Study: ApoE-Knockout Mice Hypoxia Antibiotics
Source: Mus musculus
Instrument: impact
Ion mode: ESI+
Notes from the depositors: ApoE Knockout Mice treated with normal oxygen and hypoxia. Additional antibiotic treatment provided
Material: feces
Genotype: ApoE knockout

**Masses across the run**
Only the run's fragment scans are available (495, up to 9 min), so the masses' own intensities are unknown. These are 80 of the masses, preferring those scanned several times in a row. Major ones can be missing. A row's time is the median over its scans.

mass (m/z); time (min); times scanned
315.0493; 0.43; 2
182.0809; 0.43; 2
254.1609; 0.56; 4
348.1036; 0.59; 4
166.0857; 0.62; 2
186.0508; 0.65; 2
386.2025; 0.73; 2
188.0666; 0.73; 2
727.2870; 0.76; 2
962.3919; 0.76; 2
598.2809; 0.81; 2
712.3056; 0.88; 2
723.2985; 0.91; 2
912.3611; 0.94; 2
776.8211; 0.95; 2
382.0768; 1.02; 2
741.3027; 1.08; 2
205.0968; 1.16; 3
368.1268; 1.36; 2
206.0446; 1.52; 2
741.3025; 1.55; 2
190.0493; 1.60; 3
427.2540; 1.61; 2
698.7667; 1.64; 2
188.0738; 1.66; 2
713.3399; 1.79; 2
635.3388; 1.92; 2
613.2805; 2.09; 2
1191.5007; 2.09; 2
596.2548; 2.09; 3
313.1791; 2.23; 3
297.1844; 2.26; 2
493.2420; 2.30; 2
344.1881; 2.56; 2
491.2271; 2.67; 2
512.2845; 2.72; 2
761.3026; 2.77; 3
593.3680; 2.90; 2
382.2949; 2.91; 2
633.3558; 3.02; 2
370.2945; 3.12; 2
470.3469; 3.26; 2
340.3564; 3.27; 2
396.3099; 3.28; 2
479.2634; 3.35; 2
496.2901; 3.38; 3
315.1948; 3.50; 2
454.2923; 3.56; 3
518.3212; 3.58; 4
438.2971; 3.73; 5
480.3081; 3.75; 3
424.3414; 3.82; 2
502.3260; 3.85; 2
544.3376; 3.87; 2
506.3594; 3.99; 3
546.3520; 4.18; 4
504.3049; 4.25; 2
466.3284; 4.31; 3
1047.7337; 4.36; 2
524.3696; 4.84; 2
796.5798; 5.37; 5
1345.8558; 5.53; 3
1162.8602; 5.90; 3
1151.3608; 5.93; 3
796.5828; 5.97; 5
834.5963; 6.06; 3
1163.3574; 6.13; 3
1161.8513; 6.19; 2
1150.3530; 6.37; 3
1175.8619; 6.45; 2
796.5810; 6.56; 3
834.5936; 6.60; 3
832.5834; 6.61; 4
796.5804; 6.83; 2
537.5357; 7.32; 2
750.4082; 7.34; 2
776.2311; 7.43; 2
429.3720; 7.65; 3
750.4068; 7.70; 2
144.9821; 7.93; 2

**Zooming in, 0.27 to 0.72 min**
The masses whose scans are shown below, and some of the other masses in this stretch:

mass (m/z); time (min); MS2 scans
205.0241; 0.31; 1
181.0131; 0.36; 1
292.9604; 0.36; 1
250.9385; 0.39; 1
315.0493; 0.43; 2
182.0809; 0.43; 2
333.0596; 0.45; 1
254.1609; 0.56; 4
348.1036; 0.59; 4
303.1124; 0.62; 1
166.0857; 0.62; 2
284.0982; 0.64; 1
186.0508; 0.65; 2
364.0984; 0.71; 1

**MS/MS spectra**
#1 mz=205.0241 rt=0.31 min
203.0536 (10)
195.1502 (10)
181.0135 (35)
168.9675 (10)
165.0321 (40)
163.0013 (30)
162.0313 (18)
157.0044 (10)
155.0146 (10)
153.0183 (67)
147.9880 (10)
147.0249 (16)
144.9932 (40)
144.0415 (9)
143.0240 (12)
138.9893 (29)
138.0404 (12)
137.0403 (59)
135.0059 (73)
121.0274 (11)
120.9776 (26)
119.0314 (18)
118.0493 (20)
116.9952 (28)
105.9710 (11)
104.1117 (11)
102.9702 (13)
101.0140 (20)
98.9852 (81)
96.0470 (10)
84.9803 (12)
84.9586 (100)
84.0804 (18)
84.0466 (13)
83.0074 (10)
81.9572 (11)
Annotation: Formula: undetermined. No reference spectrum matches.

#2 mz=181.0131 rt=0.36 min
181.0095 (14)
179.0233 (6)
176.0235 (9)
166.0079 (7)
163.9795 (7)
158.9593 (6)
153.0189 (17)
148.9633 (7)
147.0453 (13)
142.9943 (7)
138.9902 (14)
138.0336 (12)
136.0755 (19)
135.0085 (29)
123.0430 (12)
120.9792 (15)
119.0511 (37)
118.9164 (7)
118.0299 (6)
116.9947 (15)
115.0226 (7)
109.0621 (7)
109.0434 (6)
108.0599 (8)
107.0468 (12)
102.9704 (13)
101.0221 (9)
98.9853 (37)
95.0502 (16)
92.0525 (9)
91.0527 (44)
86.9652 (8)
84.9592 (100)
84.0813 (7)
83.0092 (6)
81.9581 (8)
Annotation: Precursor loses CO to 153.0189. Fragments with one fitting formula: 101.0221 C4H5O3+. Formula: undetermined. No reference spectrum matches.

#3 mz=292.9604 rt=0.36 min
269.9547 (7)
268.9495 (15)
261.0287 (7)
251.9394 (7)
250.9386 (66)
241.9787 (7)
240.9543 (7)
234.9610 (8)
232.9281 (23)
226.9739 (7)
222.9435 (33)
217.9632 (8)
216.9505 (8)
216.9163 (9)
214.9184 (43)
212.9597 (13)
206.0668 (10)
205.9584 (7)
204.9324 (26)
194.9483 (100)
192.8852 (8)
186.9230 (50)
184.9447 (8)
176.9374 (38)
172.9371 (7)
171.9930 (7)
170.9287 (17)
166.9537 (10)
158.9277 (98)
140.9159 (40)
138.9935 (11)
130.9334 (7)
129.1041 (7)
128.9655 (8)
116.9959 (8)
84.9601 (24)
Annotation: Reads as inorganic or metal-containing ion.

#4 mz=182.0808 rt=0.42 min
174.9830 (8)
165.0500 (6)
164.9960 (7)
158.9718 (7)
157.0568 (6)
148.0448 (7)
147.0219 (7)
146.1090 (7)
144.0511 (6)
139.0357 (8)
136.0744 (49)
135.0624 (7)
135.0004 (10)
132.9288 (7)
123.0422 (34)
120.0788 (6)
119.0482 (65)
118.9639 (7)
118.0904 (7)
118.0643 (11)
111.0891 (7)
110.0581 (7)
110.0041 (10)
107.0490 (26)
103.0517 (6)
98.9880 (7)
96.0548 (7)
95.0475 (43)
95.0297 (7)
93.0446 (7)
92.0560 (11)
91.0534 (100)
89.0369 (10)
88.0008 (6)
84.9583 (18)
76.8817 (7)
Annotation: Ion formula C9H12NO3+; adduct and structure open.
Peaks:
  136.0744 C8H10NO+ (loss of CH2O2)
  119.0482 C8H7O+ (loss of CH5NO2)
  118.0643 C8H8N+ (loss of CH2O2 + H2O)
  107.0490 C7H7O+ (loss of C2H5NO2)
  91.0534 C7H7+ (loss of C2H5NO3)
Ranked candidates for C9H11NO3 [M+H]+:
  Tyrosine, NC(Cc1ccc(O)cc1)C(=O)O (0.21)
  3-Hydroxyphenylalanine, NC(Cc1cccc(O)c1)C(=O)O (0.05)
  o-Tyrosine, NC(Cc1ccccc1O)C(=O)O (0.04)
  other (0.70)

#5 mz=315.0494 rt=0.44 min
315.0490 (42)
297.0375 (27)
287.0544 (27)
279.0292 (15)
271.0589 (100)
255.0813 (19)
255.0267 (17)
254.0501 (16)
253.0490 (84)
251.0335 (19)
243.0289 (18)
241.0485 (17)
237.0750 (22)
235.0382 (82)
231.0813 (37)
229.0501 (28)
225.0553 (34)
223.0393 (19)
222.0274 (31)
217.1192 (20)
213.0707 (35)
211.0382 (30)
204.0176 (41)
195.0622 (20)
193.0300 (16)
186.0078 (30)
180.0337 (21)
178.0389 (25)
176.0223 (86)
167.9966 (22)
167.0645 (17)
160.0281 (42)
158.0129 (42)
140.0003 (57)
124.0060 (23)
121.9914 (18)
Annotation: Tentative composition C16H11O7+. A better scan would help confirm this. Some main peaks are unassigned, so the spectrum may be mixed.

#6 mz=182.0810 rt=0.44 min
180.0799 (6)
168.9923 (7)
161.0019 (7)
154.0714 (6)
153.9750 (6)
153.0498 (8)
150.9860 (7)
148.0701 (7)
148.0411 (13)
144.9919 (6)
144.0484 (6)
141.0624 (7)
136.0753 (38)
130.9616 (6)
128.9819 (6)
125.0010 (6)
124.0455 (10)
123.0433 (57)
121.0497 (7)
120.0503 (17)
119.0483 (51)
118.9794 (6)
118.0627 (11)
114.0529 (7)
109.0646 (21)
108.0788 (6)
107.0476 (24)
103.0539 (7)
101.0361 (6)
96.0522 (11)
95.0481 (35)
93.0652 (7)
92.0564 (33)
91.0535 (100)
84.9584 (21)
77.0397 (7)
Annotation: [M+H]+ of C9H11NO3, probably Tyrosine, NC(Cc1ccc(O)cc1)C(=O)O. Likely class: Carboxylic acids and derivatives. A better scan would help confirm this.
Peaks:
  136.0753 C8H10NO+ tyrosine immonium
  123.0433 C7H7O2+ (loss of C2H5NO)
  119.0483 C8H7O+ (loss of CH5NO2)
  109.0646 C7H9O+ (loss of C2H3NO2)
  107.0476 C7H7O+ hydroxybenzyl
  103.0539 C8H7+ (loss of CH5NO3)
  95.0481 C6H7O+ (loss of C3H5NO2)
  91.0535 C7H7+ benzyl/tropylium
Ranked candidates for C9H11NO3 [M+H]+:
  Tyrosine, NC(Cc1ccc(O)cc1)C(=O)O (0.85)
  other (0.15)

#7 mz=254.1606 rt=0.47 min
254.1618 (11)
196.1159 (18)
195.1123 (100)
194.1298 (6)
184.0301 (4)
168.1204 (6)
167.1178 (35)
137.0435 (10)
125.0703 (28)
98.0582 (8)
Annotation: Ion C11H20N5O2+, likely [M+H]+ of C11H19N5O2; structure open. A better scan would help confirm this.
Peaks:
  254.1618 C11H20N5O2+ (precursor)
  195.1123 C10H15N2O2+ (loss of CH5N3)
  167.1178 C9H15N2O+ (loss of C2H5N3O)
  125.0703 C6H9N2O+ (loss of C5H11N3O)
Ranked candidates for C11H19N5O2 [M+H]+:
  Verpacamide A, NC(N)=NCCCC1NC(=O)C2CCCN2C1=O (0.28)
  other (0.72)

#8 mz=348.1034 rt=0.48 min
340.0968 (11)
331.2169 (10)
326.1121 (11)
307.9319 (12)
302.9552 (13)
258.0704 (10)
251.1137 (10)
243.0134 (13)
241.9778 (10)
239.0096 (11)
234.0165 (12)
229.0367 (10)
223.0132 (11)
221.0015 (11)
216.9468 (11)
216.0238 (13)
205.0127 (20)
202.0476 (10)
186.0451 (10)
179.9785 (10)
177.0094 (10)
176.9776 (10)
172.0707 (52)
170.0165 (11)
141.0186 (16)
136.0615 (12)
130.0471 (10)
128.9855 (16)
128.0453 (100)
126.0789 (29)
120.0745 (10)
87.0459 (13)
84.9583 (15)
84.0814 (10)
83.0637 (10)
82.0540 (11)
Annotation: Ion C12H18N3O9+, likely [M+H]+ of C12H17N3O9; structure open.
Peaks:
  258.0704 C9H12N3O6+ (loss of C3H6O3)
  243.0134 C9H7O8+ (loss of C3H11N3O)
  216.0238 C6H6N3O6+ (loss of C6H12O3)
  202.0476 C8H10O6+•
  176.9776 C3HN2O7+ (loss of C9H17NO2)
  172.0707 C6H10N3O3+ (loss of C6H8O6)
  141.0186 C6H5O4+
  128.0453 C4H6N3O2+
  84.0814 C5H10N+
Ranked candidates for C12H17N3O9 [M+H]+:
  Cc1ncc([N+](=O)[O-])n1CCOC1OC(C(=O)O)C(O)C(O)C1O (0.39)
  Cc1nc([N+](=O)[O-])cn1CCOC1OC(C(=O)O)C(O)C(O)C1O (in silico) (0.04)
  other (0.57)

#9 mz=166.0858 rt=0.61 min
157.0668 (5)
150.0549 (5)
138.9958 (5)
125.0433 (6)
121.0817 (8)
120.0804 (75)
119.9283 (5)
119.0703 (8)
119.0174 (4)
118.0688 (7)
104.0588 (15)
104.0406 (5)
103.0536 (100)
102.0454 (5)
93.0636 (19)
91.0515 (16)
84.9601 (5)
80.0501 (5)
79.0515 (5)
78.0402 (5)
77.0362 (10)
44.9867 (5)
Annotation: [M+H]+ of C9H11NO2, probably Phenylalanine, NC(Cc1ccccc1)C(=O)O. Likely class: Carboxylic acids and derivatives. A better scan would help confirm this.
Peaks:
  150.0549 C8H8NO2+ (loss of CH4)
  120.0804 C8H10N+ phenylalanine immonium
  103.0536 C8H7+ (loss of CH5NO2)
  80.0501 C5H6N+ (loss of C4H6O2)
Ranked candidates for C9H11NO2 [M+H]+:
  Phenylalanine, NC(Cc1ccccc1)C(=O)O (0.90)
  other (0.10)

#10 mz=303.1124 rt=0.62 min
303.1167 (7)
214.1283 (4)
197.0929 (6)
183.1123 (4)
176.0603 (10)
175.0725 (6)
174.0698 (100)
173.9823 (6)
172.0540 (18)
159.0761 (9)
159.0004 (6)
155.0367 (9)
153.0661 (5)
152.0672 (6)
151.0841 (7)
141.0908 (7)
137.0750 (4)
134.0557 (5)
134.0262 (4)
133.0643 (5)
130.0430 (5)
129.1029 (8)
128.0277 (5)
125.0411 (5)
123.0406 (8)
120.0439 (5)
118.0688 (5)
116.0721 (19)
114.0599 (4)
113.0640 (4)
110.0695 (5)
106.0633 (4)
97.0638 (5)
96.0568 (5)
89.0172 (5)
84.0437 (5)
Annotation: Precursor loses C5H7NO3 to 174.0698. Fragments with one fitting formula: 141.0908 C8H13O2+, 84.0437 C4H6NO+. Formula: undetermined. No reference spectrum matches.

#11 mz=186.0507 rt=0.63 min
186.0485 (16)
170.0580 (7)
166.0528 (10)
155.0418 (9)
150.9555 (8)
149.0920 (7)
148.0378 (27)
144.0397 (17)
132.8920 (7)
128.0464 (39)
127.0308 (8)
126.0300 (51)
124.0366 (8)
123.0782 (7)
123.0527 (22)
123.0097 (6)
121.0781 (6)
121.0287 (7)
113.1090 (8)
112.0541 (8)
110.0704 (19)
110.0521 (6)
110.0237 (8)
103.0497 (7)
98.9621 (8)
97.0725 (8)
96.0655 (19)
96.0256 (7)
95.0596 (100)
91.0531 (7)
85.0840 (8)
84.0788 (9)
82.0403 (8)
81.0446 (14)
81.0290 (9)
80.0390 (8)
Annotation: Ion C6H8N3O4+, likely [M+H]+ of C6H7N3O4; structure open. Likely class: Azoles.
Peaks:
  186.0485 C6H8N3O4+ (precursor)
  144.0397 C4H6N3O3+ (loss of C2H2O)
  126.0300 C4H4N3O2+ (loss of C2H4O2)
  110.0237 C5H4NO2+ (loss of CH4N2O2)
  103.0497 C3H7N2O2+ (loss of C3HNO2)
  95.0596 C5H7N2+ (loss of CHNO4)
  82.0403 C3H4N3+ (loss of C3H4O4)
  81.0446 C4H5N2+ (loss of C2H3NO4)
Ranked candidates for C6H7N3O4 [M+H]+:
  1-Carboxymethylmetronidazole, Cc1ncc([N+](=O)[O-])n1CC(=O)O (0.46)
  other (0.54)

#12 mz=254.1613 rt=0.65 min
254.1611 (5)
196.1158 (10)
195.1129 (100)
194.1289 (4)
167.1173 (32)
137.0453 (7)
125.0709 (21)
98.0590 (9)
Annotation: Tentatively Verpacamide A, NC(N)=NCCCC1NC(=O)C2CCCN2C1=O or a related isomer (C11H19N5O2, [M+H]+). Likely class: Carboxylic acids and derivatives.
Peaks:
  254.1611 C11H20N5O2+ (precursor)
  195.1129 C10H15N2O2+ (loss of CH5N3)
  194.1289 C10H16N3O+ (loss of CH4N2O)
  167.1173 C9H15N2O+ (loss of C2H5N3O)
  137.0453 C5H5N4O+ (loss of C6H15NO)
  125.0709 C6H9N2O+ (loss of C5H11N3O)
  98.0590 C5H8NO+ (loss of C6H12N4O)

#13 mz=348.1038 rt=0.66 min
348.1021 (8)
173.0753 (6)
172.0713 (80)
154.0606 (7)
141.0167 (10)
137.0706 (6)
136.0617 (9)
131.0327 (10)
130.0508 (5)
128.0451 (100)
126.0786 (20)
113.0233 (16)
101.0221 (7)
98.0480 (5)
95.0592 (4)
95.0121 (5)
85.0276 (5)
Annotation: [M+H]+ of C12H17N3O9; probably Cc1ncc([N+](=O)[O-])n1CCOC1OC(C(=O)O)C(O)C(O)C1O or a near isomer. Likely class: Organooxygen compounds.
Peaks:
  348.1021 C12H18N3O9+ (precursor)
  172.0713 C6H10N3O3+ (loss of C6H8O6)
  154.0606 C6H8N3O2+ (loss of C6H10O7)
  141.0167 C6H5O4+
  137.0706 C7H9N2O+
  131.0327 C5H7O4+
  128.0451 C4H6N3O2+
  113.0233 C5H5O3+
  101.0221 C4H5O3+
  95.0592 C5H7N2+
  95.0121 C5H3O2+
  85.0276 C4H5O2+

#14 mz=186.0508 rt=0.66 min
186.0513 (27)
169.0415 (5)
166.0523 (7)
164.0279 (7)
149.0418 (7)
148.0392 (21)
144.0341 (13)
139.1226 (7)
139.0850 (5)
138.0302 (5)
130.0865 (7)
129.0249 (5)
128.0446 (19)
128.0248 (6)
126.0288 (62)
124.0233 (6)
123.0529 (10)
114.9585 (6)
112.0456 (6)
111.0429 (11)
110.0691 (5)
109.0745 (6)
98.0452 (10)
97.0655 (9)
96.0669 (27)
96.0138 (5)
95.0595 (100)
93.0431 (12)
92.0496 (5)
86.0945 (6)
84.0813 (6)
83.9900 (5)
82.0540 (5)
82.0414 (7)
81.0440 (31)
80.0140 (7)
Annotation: Ion C6H8N3O4+, likely [M+H]+ of C6H7N3O4; structure open. Likely class: Azoles.
Peaks:
  186.0513 C6H8N3O4+ (precursor)
  138.0302 C5H4N3O2+ (loss of CH4O2)
  128.0446 C4H6N3O2+ (loss of C2H2O2)
  126.0288 C4H4N3O2+ (loss of C2H4O2)
  95.0595 C5H7N2+ (loss of CHNO4)
  81.0440 C4H5N2+ (loss of C2H3NO4)
Ranked candidates for C6H7N3O4 [M+H]+:
  1-Carboxymethylmetronidazole, Cc1ncc([N+](=O)[O-])n1CC(=O)O (0.46)
  other (0.54)

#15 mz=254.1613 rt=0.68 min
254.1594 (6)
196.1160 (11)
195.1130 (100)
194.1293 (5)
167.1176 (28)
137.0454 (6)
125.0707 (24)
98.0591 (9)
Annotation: Tentatively Verpacamide A, NC(N)=NCCCC1NC(=O)C2CCCN2C1=O or a related isomer (C11H19N5O2, [M+H]+). Likely class: Carboxylic acids and derivatives.
Peaks:
  254.1594 C11H20N5O2+ (precursor)
  195.1130 C10H15N2O2+ (loss of CH5N3)
  167.1176 C9H15N2O+ (loss of C2H5N3O)
  137.0454 C5H5N4O+ (loss of C6H15NO)
  125.0707 C6H9N2O+ (loss of C5H11N3O)
  98.0591 C5H8NO+ (loss of C6H12N4O)

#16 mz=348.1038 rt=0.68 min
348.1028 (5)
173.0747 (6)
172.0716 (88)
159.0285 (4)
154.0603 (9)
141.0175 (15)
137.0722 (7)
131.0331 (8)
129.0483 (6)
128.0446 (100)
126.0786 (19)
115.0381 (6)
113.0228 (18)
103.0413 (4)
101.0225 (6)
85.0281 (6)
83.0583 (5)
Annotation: [M+H]+ of C12H17N3O9; probably Cc1ncc([N+](=O)[O-])n1CCOC1OC(C(=O)O)C(O)C(O)C1O or a near isomer. Likely class: Organooxygen compounds.
Peaks:
  348.1028 C12H18N3O9+ (precursor)
  172.0716 C6H10N3O3+ (loss of C6H8O6)
  159.0285 C6H7O5+ (loss of C6H11N3O4)
  154.0603 C6H8N3O2+ (loss of C6H10O7)
  141.0175 C6H5O4+
  131.0331 C5H7O4+
  128.0446 C4H6N3O2+
  115.0381 C5H7O3+
  113.0228 C5H5O3+
  101.0225 C4H5O3+
  85.0281 C4H5O2+

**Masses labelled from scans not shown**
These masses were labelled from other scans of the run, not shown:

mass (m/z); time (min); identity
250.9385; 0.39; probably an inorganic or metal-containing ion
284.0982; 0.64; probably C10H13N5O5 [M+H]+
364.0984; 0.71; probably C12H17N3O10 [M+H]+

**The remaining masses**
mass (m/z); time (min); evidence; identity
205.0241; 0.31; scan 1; unknown
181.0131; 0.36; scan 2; unknown
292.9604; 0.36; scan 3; probably an inorganic or metal-containing ion
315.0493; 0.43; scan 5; tentatively C16H11O7+ (the spectrum may be mixed)
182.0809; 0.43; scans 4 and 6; likely Tyrosine, C9H11NO3 [M+H]+
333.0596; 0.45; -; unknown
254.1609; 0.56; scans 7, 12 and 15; tentatively Verpacamide A or an isomer, C11H19N5O2 [M+H]+
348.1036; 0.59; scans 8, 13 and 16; likely Cc1ncc([N+](=O)[O-])n1CCOC1OC(C(=O)O)C(O)C(O)C1O or an isomer, C12H17N3O9 [M+H]+
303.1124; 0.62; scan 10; unknown
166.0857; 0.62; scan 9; likely Phenylalanine, C9H11NO2 [M+H]+
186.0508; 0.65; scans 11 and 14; probably C6H7N3O4 [M+H]+